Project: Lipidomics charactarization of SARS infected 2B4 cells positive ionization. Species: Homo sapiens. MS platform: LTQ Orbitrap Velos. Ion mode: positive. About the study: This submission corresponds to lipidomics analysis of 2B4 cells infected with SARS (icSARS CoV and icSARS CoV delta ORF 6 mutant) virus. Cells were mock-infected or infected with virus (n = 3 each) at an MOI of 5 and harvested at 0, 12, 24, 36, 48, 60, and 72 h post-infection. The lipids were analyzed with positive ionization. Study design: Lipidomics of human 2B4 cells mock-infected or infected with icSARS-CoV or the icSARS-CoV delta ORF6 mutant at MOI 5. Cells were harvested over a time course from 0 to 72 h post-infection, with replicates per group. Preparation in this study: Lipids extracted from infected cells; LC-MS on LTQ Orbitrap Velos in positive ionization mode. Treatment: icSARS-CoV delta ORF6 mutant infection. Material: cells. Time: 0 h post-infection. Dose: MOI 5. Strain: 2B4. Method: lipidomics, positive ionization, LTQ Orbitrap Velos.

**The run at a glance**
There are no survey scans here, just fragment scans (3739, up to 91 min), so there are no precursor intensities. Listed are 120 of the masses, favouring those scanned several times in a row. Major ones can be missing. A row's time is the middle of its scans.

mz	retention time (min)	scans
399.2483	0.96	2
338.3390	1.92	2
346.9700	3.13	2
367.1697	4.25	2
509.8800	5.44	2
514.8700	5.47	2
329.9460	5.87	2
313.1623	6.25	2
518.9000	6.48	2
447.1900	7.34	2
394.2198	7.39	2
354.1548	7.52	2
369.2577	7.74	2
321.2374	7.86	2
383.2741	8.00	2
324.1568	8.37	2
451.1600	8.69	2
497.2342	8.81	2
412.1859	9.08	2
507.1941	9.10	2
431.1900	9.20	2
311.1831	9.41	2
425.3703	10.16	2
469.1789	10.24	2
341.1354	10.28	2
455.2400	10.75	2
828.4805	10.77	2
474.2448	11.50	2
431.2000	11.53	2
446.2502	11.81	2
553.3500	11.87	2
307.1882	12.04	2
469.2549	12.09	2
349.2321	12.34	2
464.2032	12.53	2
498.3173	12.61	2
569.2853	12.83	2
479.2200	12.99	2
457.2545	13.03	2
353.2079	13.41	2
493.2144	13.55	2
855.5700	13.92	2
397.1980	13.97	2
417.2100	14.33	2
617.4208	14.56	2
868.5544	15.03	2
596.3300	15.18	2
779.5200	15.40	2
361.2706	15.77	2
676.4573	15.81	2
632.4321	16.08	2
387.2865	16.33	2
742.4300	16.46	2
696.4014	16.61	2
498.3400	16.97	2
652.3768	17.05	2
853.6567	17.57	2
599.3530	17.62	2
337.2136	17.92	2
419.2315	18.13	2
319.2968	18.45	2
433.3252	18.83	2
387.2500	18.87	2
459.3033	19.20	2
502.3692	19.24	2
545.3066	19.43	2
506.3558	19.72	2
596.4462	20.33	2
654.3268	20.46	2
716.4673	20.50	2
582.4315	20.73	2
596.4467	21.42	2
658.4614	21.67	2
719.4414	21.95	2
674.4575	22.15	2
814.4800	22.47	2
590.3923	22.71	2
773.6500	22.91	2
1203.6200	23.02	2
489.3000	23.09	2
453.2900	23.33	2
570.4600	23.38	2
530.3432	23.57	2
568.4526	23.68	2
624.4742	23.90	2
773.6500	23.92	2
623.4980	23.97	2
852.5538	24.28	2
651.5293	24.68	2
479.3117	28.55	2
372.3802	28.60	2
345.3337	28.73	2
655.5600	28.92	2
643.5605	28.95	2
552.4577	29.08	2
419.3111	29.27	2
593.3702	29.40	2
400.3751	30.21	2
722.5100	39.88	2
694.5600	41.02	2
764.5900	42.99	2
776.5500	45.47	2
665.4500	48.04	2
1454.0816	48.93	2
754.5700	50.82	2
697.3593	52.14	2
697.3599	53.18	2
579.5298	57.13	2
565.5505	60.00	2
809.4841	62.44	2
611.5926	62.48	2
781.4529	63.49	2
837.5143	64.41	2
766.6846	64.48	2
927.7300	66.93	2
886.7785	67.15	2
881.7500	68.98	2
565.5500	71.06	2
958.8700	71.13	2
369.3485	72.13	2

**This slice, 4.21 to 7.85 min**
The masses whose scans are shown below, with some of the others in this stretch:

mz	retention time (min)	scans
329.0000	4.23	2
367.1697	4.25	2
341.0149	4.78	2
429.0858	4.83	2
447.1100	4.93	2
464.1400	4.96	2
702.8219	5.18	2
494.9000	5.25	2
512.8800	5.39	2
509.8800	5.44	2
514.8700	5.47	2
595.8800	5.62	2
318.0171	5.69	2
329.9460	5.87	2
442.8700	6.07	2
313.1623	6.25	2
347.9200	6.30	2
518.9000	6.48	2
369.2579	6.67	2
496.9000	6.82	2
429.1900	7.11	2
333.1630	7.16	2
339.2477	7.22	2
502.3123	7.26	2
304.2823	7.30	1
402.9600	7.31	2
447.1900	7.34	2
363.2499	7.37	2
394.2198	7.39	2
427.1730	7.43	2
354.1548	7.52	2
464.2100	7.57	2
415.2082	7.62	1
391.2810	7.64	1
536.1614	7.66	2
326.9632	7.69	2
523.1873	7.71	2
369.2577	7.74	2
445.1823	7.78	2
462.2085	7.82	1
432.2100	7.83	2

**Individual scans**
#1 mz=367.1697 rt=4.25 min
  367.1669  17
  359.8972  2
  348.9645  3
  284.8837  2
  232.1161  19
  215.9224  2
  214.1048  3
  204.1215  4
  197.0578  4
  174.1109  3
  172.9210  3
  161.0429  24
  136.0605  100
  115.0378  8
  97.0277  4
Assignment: Likely formula C15H22N6O5 ([M+H]+, ion C15H23N6O5+).
Possible structures for C15H22N6O5 [M+H]+ (probability): CC(C)C(N)C(=O)OC1C(CO)OC(n2cnc3c(N)ncnc32)C1O (in silico) (7%); CC(C)C(N)C(=O)OC1C(O)C(CO)OC1n1cnc2c(N)ncnc21 (in silico) (6%); other (87%)
Annotated peaks: 367.1669 = precursor; 232.1161 = C10H18NO5+; 161.0429 = C6H9O5+; 136.0605 = C5H6N5+; 115.0378 = C5H7O3+

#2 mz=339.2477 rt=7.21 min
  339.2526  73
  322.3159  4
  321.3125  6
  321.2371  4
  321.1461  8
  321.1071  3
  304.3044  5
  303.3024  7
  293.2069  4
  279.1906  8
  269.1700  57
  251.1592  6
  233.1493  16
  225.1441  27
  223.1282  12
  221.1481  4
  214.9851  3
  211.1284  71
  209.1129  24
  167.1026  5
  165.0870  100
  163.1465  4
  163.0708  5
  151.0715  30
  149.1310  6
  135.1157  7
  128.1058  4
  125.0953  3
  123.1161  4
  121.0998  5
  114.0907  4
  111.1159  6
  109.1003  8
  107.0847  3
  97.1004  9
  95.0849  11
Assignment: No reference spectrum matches. Candidate ion formulas, none certain: C18H36NaO4+ 0.18. By mass alone: 135.1157 C10H15+, 111.1159 C8H15+, 109.1003 C8H13+, 97.1004 C7H13+, 95.0849 C7H11+.

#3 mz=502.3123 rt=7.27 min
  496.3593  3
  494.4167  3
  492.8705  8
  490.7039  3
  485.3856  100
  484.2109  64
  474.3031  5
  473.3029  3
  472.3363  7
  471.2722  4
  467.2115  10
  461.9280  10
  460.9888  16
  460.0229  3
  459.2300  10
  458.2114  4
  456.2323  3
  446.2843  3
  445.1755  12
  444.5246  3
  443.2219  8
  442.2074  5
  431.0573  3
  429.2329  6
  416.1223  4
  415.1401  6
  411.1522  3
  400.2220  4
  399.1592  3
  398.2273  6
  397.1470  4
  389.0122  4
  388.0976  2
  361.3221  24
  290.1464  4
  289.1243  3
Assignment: Tentative composition C29H44NO6+. This scan alone may not settle the call. Much of the strong signal is not assigned to this ion.

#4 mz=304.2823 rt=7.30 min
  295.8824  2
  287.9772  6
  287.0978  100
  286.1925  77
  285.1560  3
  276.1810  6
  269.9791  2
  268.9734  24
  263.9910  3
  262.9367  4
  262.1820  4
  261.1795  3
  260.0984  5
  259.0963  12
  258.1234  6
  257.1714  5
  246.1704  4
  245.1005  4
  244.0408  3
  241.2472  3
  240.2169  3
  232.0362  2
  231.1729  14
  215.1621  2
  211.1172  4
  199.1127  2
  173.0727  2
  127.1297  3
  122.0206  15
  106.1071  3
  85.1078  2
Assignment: Tentative composition C17H38NO3+. Much of the strong signal is not assigned to this ion.

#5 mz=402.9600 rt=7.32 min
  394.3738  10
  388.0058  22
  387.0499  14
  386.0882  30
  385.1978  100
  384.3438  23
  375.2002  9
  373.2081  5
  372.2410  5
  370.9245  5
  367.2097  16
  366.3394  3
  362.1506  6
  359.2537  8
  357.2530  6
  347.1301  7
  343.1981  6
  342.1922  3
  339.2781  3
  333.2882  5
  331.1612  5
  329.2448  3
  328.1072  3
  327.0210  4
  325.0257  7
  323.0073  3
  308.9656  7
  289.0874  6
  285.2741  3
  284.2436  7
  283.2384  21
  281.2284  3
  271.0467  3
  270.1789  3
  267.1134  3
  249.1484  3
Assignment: Reads as inorganic or metal-containing ion. This scan alone may not settle the call.

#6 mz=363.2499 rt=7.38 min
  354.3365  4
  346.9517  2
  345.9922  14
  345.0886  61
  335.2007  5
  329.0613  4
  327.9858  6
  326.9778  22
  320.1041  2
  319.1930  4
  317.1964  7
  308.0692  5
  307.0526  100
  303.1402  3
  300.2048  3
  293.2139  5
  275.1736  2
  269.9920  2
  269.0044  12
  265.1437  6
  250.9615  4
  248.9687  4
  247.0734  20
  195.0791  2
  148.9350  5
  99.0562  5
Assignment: Tentative composition C22H35O4+. Much of the strong signal is not assigned to this ion.

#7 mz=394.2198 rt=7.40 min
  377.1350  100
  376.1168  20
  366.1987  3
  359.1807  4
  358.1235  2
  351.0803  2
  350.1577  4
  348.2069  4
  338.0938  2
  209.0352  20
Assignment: Tentative composition C21H32NO6+. This scan alone may not settle the call. Much of the strong signal is not assigned to this ion.

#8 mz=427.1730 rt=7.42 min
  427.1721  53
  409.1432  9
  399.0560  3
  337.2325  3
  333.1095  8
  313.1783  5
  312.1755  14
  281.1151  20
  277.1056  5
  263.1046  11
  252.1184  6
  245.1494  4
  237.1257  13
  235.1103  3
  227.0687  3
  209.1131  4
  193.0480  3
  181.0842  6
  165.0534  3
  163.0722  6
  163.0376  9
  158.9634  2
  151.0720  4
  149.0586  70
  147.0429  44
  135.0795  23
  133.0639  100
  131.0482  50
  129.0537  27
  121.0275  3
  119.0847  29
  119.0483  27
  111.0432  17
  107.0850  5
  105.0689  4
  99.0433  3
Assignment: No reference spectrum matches. Candidate ion formulas, none certain: C25H23N4O3+ 0.52; C24H27O7+ 0.25. Top candidate: [M+H]+ of C25H22N4O3. Assuming C25H23N4O3+: assigned product ions: 281.1151 C18H17O3+, 277.1056 C16H13N4O+, 263.1046 C18H15O2+, 237.1257 C17H17O+, 181.0842 C10H13O3+, 163.0376 C9H7O3+, 149.0586 C9H9O2+, 147.0429 C9H7O2+, 135.0795 C9H11O+, 133.0639 C9H9O+, 131.0482 C9H7O+, 129.0537 C6H9O3+, 119.0847 C9H11+, 119.0483 C8H7O+, 111.0432 C6H7O2+, 107.0850 C8H11+, 105.0689 C8H9+.

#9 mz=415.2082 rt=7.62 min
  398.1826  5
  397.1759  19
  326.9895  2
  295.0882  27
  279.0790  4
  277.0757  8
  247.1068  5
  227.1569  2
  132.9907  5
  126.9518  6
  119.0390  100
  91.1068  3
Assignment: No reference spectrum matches. No formula scored well.

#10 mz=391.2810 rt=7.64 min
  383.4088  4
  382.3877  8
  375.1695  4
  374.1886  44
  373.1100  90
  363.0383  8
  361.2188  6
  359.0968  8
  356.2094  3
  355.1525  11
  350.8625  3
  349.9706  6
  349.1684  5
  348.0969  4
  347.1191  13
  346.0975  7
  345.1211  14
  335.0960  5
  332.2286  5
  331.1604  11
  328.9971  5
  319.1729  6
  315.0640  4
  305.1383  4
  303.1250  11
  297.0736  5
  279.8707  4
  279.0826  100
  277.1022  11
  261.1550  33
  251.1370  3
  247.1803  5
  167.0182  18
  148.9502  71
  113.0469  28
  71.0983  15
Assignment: Tentative composition C24H39O4+. This scan alone may not settle the call. Much of the strong signal is not assigned to this ion.

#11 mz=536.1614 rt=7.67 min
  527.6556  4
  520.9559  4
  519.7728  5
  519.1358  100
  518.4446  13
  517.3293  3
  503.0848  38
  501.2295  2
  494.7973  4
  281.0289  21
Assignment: Reads as siloxane background ion. This scan alone may not settle the call.

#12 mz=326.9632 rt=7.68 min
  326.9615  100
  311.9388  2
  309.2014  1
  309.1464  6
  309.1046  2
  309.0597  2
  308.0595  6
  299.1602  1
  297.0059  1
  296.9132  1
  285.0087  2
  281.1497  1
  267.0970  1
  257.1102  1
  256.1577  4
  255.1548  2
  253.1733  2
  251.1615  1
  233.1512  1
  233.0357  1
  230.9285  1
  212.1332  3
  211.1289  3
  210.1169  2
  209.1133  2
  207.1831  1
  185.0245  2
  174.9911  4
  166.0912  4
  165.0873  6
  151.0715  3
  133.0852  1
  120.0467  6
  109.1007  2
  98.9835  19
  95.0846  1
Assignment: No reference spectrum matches. No formula scored well. By mass alone: 109.1007 C8H13+, 95.0846 C7H11+.

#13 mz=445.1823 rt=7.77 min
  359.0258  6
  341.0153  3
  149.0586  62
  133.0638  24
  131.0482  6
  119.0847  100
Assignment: The ion is C24H29O8+.
Annotated peaks: 149.0586 = C9H9O2+; 133.0638 = C9H9O+; 131.0482 = C9H7O+; 119.0847 = C9H11+

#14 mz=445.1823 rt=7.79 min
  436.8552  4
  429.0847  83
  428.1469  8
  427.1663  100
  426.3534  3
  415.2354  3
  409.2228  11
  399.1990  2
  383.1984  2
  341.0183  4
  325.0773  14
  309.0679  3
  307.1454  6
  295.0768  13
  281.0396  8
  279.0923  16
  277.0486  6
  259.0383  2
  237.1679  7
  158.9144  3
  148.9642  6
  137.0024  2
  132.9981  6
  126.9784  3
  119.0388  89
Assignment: The ion is C24H29O8+. This scan alone may not settle the call. Much of the strong signal is not assigned to this ion.

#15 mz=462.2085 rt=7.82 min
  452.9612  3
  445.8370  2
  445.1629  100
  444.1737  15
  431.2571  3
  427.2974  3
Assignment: Tentative composition C24H32NO8+. Another ion of the same compound would help confirm this. Much of the strong signal is not assigned to this ion.

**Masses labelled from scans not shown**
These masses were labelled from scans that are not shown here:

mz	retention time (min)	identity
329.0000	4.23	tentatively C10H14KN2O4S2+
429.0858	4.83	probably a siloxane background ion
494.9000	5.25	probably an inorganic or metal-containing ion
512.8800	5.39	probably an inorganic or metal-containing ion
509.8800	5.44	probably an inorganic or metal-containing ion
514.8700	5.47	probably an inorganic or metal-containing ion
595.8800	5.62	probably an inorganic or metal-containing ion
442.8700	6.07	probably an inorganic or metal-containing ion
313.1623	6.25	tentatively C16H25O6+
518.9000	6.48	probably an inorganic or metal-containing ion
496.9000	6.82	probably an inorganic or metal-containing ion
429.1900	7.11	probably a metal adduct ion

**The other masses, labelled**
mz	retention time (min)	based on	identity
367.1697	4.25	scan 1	probably C15H22N6O5 [M+H]+
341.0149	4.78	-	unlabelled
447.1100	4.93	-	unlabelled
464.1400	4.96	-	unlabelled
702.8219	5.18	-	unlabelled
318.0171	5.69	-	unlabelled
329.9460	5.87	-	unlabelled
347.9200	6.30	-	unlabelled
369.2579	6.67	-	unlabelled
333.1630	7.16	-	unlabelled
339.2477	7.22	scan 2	unlabelled
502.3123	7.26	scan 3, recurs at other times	tentatively C29H44NO6+ (the spectrum may be mixed) (perhaps background, or a peak's tail)
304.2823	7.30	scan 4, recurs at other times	tentatively C17H38NO3+ (the spectrum may be mixed) (perhaps background, or a peak's tail)
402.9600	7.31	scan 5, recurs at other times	probably an inorganic or metal-containing ion (perhaps background, or a peak's tail)
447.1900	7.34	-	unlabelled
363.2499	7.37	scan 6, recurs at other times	tentatively C22H35O4+ (the spectrum may be mixed) (perhaps background, or a peak's tail)
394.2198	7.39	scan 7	tentatively C21H32NO6+ (the spectrum may be mixed)
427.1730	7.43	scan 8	unlabelled
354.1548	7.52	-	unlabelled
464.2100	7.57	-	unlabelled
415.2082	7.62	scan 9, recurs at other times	unlabelled (perhaps background, or a peak's tail)
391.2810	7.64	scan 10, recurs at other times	tentatively C24H39O4+ (the spectrum may be mixed) (perhaps background, or a peak's tail)
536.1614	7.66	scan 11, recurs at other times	probably a siloxane background ion (perhaps background, or a peak's tail)
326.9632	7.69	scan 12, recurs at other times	unlabelled (perhaps background, or a peak's tail)
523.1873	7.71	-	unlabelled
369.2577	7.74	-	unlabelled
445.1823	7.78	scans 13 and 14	C24H29O8+
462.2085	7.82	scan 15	tentatively C24H32NO8+ (the spectrum may be mixed)
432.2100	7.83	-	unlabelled